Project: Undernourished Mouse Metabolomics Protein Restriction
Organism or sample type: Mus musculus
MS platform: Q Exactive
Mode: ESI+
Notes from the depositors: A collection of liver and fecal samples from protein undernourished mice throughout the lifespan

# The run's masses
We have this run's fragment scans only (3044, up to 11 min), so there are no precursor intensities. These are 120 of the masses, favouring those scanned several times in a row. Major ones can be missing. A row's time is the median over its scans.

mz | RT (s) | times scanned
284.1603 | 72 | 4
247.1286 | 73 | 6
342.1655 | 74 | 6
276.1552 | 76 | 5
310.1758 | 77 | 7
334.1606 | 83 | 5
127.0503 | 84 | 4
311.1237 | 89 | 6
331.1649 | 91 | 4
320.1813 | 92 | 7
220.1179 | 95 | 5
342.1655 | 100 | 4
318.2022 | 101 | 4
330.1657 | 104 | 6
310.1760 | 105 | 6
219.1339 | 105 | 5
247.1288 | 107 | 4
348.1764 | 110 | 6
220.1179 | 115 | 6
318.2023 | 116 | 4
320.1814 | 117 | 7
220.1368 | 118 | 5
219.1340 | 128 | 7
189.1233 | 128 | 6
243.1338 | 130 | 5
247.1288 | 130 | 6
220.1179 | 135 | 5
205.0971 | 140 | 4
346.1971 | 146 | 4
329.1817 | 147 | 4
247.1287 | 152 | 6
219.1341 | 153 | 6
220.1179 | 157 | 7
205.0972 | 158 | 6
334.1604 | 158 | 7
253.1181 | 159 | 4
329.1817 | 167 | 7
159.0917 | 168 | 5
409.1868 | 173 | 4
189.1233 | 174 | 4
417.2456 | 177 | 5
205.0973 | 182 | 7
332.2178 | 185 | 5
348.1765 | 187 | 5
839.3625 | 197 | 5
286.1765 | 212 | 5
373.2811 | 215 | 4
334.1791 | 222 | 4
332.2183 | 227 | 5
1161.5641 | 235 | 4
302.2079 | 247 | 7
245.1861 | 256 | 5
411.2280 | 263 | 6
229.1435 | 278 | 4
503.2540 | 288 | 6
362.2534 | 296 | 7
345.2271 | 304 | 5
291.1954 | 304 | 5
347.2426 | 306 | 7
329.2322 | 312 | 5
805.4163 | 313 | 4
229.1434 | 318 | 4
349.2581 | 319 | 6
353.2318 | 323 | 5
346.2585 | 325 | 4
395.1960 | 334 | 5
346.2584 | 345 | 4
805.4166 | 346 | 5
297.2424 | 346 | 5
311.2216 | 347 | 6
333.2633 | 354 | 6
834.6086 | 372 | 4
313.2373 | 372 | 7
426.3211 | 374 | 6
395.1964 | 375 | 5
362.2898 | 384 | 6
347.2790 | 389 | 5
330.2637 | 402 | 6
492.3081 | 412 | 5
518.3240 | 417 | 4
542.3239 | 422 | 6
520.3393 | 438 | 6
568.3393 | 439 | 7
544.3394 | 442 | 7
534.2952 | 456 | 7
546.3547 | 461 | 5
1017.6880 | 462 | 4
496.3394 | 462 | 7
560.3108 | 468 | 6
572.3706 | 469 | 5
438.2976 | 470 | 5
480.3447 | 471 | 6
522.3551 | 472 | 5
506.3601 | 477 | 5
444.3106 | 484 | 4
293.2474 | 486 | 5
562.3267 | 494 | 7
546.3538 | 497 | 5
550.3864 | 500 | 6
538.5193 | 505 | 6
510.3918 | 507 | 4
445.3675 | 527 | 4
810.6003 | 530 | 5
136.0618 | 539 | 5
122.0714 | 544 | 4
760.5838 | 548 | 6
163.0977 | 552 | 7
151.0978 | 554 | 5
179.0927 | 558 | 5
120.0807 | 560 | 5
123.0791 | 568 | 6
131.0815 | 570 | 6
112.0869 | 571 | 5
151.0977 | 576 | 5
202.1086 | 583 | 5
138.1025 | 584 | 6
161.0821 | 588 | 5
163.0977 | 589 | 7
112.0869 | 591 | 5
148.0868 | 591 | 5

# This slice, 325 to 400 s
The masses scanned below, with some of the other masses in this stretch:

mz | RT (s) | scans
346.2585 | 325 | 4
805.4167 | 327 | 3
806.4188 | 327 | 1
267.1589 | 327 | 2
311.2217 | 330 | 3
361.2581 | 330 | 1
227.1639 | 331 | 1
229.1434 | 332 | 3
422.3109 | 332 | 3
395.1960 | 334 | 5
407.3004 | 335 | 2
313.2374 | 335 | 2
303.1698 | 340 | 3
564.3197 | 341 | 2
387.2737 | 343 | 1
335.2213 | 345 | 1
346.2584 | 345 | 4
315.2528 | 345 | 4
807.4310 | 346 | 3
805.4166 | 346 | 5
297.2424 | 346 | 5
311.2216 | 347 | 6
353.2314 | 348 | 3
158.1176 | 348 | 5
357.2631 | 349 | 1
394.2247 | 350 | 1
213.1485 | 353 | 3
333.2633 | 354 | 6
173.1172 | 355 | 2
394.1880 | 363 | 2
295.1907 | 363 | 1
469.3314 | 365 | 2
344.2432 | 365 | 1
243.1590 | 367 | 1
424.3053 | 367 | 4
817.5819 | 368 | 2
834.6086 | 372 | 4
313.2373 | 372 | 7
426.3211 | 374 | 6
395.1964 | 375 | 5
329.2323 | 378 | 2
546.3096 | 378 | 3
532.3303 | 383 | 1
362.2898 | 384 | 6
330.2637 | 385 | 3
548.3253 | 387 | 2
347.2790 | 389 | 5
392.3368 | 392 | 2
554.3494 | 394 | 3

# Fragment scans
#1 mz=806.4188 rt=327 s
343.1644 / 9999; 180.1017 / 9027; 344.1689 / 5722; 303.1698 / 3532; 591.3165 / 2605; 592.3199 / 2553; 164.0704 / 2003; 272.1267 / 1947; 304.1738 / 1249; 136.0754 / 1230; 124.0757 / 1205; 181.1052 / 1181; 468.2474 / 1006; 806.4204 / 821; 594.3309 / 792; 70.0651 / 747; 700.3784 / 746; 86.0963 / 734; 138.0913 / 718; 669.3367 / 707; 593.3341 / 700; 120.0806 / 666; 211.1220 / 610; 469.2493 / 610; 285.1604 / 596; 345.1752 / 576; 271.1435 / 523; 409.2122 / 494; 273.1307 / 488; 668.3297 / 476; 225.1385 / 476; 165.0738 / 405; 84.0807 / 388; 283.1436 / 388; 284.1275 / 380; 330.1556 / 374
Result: By mass alone: 138.0913 C8H12NO+, 136.0754 C8H10NO+, 124.0757 C7H10NO+, 86.0963 C5H12N+, 70.0651 C4H8N+. No confident formula. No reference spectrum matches.

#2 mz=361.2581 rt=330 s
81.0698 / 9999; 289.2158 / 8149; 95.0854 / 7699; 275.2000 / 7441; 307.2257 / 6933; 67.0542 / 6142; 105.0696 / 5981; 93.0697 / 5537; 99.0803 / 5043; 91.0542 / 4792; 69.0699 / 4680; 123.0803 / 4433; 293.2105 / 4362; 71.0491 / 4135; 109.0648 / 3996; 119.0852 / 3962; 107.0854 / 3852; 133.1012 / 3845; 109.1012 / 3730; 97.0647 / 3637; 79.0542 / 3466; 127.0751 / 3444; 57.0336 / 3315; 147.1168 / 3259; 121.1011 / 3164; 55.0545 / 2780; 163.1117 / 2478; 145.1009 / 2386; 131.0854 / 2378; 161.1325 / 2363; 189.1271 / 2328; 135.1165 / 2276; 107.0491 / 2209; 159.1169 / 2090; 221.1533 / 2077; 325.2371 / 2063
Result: C19H37O6+; most likely C19H36O6 as [M+H]+. No structure assigned. Estimated probability 0.92. Likely class: Fatty Acyls.

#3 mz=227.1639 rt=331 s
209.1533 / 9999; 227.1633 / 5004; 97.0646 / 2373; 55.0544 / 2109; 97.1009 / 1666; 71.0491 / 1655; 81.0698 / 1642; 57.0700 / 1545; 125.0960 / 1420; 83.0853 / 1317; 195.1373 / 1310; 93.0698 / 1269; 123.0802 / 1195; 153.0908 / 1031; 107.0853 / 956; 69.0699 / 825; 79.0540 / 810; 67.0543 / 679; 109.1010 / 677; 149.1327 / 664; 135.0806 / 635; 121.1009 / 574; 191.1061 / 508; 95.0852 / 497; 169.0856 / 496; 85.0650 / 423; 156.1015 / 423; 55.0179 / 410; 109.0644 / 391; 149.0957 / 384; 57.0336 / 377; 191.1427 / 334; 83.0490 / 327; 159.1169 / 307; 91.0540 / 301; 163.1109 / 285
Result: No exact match. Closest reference: 12-Hydroxy lauric acid, O=C(O)CCCCCCCCCCCO ([M+H-2H2O]+ 181.1587), shifted by +46.0055 (+CH2O2). Ion formula C13H23O3+. The formula is firmer than the structure.

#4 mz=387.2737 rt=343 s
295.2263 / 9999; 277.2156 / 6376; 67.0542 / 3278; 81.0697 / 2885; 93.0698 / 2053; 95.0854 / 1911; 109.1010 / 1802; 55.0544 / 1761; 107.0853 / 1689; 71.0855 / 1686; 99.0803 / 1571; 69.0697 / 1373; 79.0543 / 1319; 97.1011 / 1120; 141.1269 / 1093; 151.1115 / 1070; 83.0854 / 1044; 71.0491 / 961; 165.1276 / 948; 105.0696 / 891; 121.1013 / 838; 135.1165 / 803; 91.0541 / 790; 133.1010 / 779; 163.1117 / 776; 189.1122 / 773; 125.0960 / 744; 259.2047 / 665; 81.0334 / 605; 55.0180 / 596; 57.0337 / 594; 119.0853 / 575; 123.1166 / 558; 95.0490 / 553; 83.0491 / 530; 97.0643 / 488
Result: Composition C21H39O6+; not identified further. Estimated probability 0.94.

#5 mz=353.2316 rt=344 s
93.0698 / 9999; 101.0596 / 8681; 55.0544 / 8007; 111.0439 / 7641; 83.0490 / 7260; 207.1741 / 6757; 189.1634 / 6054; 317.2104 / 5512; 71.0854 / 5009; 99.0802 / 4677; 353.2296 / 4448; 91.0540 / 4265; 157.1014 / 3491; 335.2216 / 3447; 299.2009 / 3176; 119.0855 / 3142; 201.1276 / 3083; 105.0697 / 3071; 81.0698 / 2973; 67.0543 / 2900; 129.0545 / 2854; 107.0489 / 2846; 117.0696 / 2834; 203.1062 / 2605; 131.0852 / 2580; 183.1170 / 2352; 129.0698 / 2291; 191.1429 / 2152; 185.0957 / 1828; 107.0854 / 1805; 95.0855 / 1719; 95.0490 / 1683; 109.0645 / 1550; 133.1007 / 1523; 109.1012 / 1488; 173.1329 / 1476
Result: Mass differences fit H2O to 335.2216, 2 H2O to 317.2104, 3 H2O to 299.2009, C6H10O4 to 207.1741. Tentatively PGI2, CCCCCC(O)C=CC1C(O)CC2OC(=CCCCC(=O)O)CC21 or a related isomer (C20H32O5, [M+H]+). Estimated probability 0.53.

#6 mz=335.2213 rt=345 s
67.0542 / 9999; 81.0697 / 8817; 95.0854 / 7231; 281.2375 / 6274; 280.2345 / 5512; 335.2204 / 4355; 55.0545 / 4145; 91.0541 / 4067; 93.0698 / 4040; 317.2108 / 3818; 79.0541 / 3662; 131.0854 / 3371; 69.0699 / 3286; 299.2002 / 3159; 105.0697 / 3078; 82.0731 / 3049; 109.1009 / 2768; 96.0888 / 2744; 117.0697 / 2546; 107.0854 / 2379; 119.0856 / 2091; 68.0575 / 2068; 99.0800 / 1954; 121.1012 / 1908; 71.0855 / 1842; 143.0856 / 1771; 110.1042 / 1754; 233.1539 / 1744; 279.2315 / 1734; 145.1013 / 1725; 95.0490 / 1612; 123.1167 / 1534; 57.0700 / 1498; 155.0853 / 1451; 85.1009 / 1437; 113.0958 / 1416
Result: Elutes with scan 5, and the two masses fit one molecule, C20H32O5, as [M+H]+ there and [M+H-H2O]+ here. So this ion is probably C20H31O4+.

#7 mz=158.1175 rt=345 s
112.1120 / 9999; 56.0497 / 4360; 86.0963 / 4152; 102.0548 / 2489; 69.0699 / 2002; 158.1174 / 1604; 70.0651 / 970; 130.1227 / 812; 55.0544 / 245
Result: C8H16NO2+; most likely C8H15NO2 as [M+H]+. No structure assigned. Estimated probability 0.87.
Possible structures for C8H15NO2 [M+H]+ (probability):
  2-(ethenylamino)-4-methylpentanoic acid, C=CNC(CC(C)C)C(=O)O, p=0.13
  2-methyl-4-(2-methylpropyl)-1,3-oxazolidin-5-one, CC(C)CC1NC(C)OC1=O, p=0.04
  other, p=0.83

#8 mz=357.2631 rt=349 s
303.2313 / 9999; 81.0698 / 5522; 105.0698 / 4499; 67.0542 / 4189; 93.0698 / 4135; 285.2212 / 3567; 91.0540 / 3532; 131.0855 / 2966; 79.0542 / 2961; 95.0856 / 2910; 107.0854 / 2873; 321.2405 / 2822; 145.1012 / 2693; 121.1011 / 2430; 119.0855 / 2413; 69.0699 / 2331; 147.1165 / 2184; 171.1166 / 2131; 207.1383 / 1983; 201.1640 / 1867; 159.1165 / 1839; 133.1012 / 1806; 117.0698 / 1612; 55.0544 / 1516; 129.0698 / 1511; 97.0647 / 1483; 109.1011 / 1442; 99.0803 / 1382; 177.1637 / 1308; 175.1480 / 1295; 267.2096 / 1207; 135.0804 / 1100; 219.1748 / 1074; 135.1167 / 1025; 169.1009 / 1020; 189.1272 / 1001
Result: C20H37O5+; most likely C20H36O5 as [M+H]+. No structure assigned. Estimated probability 0.96.
Possible structures for C20H36O5 [M+H]+ (probability):
  13,14-dihydro-PGF2alpha (LMFA03010079), CCCCCC(O)CCC1C(O)CC(O)C1CC=CCCCC(=O)O, p=0.26
  CCCCCC(O)CCC1CCC(O)C1CC(=O)CCCCC(=O)O, p=0.12
  CCCCCCCCC(O)CCC1C(O)CC(=O)C1CCCC(=O)O, p=0.04
  other, p=0.58

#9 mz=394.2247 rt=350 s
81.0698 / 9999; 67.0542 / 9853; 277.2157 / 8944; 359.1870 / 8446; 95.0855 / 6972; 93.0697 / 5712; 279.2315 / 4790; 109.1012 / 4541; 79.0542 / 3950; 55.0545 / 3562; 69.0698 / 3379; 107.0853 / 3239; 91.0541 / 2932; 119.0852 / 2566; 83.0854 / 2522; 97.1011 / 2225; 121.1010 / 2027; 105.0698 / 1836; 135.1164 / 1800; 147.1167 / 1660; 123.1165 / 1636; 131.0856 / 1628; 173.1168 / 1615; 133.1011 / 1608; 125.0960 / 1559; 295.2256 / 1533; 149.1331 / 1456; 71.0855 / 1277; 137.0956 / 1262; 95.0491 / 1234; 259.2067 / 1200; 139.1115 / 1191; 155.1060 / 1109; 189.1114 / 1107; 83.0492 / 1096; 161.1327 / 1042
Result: C18H36NO6S+; most likely C18H32O6S as [M+NH4]+. No structure assigned. Estimated probability 0.90. Likely class: Fatty Acyls.

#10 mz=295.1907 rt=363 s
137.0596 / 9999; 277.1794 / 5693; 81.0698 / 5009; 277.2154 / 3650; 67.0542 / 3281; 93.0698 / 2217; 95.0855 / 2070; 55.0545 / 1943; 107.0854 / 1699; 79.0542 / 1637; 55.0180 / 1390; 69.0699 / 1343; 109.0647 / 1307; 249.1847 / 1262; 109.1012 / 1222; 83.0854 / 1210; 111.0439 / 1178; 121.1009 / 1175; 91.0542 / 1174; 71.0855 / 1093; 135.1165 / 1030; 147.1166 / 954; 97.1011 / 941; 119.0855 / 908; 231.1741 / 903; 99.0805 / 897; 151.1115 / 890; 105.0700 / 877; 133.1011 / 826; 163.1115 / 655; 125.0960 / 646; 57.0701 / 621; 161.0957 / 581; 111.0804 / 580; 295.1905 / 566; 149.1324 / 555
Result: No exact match. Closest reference: FA 18:2;O3 ([M+H-2H2O]+ 293.2111), shifted by +1.9793 (+O -CH2). That gives C17H27O4+. The formula is firmer than the structure.

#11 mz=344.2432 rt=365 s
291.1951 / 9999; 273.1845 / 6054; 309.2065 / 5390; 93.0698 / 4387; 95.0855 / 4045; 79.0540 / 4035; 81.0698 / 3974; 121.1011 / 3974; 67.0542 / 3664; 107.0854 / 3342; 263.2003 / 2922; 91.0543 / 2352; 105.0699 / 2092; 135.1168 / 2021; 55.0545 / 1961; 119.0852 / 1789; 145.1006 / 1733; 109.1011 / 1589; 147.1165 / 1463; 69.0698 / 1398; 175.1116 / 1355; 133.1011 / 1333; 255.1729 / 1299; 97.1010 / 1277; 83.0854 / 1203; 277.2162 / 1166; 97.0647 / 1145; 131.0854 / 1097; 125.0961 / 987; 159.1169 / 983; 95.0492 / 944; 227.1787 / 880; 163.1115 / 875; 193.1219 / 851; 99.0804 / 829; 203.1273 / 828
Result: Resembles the [M+NH4]+ spectrum of Limaprost (CCCCC(C)CC(O)C=CC1C(O)CC(=O)C1CCCCC=CC(=O)O, m/z 398.2901); the precursor differs by -C4H6. Formula C18H30O5, [M+NH4]+. The scaffold is a hypothesis.

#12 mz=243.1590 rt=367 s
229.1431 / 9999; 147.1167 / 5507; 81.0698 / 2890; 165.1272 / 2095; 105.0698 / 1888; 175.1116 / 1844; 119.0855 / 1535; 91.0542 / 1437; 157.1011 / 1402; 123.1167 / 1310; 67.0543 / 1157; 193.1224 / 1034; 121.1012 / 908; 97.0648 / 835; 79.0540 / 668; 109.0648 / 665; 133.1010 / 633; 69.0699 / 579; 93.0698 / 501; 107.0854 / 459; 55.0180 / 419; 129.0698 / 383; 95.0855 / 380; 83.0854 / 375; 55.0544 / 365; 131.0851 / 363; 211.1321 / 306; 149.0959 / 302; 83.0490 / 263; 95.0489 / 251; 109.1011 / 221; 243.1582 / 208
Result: Composition C13H23O4+; not identified further. Estimated probability 1.00.

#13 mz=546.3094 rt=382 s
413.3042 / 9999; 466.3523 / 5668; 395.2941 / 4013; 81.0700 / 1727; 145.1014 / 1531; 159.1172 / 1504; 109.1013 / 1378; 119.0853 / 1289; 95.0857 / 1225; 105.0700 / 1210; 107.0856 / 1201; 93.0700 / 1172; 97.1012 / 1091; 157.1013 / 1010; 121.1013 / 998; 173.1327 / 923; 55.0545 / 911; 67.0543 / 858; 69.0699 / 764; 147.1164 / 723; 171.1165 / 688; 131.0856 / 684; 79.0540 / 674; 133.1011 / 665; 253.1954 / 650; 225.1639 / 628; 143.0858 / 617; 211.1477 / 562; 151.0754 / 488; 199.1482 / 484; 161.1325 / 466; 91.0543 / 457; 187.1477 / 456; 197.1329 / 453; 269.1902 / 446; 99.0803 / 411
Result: Mass differences fit SO3 to 466.3523. Composition C27H48NO8S+; not identified further. Estimated probability 0.97. Likely class: Steroids and steroid derivatives.

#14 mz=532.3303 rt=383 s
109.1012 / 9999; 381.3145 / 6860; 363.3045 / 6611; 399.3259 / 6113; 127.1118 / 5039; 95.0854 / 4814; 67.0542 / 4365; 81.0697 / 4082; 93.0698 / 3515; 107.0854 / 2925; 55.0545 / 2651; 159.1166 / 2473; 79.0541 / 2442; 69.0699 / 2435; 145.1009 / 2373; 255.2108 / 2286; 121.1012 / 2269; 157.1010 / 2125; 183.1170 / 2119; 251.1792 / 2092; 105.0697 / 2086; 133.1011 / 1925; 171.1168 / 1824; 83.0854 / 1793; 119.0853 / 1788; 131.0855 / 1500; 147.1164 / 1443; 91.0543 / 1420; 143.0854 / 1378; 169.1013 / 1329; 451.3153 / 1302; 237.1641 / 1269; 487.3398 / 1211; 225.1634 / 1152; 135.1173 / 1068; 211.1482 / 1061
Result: Best ion formula, uncertain: C27H50NO7S+. Another ion of the same compound would help confirm this. Estimated probability 0.67.

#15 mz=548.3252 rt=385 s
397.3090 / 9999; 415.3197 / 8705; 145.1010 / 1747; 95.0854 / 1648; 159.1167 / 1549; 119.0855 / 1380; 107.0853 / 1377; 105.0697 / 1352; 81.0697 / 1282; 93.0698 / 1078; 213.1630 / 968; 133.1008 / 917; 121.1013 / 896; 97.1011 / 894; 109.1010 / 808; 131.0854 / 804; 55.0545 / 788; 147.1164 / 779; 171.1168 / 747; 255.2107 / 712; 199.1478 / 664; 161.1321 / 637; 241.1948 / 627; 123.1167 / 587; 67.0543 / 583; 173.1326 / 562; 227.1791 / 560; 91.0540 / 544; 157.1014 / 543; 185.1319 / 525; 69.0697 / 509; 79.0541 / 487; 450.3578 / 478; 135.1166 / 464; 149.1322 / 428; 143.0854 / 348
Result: C27H50NO8S+; most likely C27H46O8S as [M+NH4]+. No structure assigned.

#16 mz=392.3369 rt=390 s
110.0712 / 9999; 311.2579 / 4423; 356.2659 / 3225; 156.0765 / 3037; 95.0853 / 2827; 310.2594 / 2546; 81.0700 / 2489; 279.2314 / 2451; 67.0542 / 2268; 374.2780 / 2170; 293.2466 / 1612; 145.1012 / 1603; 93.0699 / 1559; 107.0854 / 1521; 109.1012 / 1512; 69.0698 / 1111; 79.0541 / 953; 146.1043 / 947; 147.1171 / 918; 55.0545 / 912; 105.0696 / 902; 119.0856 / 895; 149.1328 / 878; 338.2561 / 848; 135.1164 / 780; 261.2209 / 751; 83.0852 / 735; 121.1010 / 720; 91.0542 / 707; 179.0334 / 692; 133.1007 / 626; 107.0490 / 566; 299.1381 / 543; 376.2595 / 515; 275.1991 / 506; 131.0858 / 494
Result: By mass alone: 156.0765 C6H10N3O2+, 110.0712 C5H8N3+, 95.0853 C7H11+, 81.0700 C6H9+, 67.0542 C5H7+. No confident formula. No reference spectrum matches.

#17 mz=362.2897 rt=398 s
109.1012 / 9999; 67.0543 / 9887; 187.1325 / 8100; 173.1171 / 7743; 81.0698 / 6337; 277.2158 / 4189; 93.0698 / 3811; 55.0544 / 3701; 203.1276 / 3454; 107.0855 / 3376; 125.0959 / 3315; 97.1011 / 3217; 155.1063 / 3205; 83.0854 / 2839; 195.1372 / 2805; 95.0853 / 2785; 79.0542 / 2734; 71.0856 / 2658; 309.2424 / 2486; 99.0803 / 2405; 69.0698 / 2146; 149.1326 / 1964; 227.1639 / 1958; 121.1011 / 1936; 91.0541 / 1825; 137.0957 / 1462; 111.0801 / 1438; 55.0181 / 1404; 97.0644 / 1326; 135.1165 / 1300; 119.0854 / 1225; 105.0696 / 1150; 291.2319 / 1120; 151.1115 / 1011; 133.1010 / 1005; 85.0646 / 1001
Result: C19H40NO5+; most likely C19H36O5 as [M+NH4]+. No structure assigned. Estimated probability 0.99. Likely class: Fatty Acyls.

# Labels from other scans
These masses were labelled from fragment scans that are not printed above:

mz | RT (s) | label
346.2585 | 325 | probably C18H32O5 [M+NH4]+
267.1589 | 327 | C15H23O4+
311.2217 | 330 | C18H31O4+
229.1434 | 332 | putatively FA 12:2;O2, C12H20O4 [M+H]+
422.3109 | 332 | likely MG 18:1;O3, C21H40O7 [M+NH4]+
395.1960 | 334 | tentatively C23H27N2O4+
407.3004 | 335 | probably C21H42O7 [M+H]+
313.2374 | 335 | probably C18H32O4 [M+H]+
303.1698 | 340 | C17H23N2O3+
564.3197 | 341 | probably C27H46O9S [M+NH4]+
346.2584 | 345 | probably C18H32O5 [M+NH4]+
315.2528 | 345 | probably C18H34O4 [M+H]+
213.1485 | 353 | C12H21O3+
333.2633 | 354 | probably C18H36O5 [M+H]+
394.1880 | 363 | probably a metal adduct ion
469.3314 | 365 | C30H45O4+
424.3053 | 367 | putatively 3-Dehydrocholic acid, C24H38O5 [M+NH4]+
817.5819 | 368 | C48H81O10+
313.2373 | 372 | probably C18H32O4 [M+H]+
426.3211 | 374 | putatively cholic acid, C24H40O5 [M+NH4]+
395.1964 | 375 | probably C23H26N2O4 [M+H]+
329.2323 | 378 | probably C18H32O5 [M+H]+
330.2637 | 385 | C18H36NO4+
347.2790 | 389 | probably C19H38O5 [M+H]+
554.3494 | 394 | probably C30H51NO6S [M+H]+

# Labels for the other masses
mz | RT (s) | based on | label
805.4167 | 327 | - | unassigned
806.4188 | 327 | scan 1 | unassigned
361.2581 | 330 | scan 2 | probably C19H36O6 [M+H]+
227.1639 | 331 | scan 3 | C13H23O3+
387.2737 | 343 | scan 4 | C21H39O6+
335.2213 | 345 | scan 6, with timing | probably [M+H-H2O]+ of the molecule that gives 353.2314 (tentatively PGI2 or an isomer)
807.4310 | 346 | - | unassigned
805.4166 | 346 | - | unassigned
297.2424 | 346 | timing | probably [M+H-H2O]+ of the molecule that gives 315.2528 (C18H34O4)
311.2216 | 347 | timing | probably [M+H-H2O]+ of the molecule that gives 346.2584 (C18H32O5)
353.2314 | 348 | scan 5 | tentatively PGI2 or an isomer, C20H32O5 [M+H]+
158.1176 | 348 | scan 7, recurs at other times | probably C8H15NO2 [M+H]+ (perhaps background, or a peak's tail)
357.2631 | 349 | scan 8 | probably C20H36O5 [M+H]+
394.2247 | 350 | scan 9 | probably C18H32O6S [M+NH4]+
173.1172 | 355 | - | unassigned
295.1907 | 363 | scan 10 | C17H27O4+
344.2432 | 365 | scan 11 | probably C18H30O5 [M+NH4]+
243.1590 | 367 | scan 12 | C13H23O4+
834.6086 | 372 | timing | probably [2M+NH4]+ of the molecule that gives 426.3211 (putatively cholic acid)
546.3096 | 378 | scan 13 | C27H48NO8S+
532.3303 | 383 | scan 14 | tentatively C27H50NO7S+
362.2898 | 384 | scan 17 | probably C19H36O5 [M+NH4]+
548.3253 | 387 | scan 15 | probably C27H46O8S [M+NH4]+
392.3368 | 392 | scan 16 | unassigned

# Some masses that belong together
- At 345 s, 2 masses probably come from one molecule, C18H32O5: 346.2584 [M+NH4]+ and 311.2216 [M+H-H2O]+.
- At 345 s, 2 masses probably come from one molecule, C18H34O4: 315.2528 [M+H]+ and 297.2424 [M+H-H2O]+.
- At 348 s, 2 masses probably come from one molecule, tentatively PGI2 or an isomer (C20H32O5): 353.2314 [M+H]+ and 335.2213 [M+H-H2O]+.
- At 374 s, 2 masses probably come from one molecule, putatively cholic acid (C24H40O5): 426.3211 [M+NH4]+ and 834.6086 [2M+NH4]+.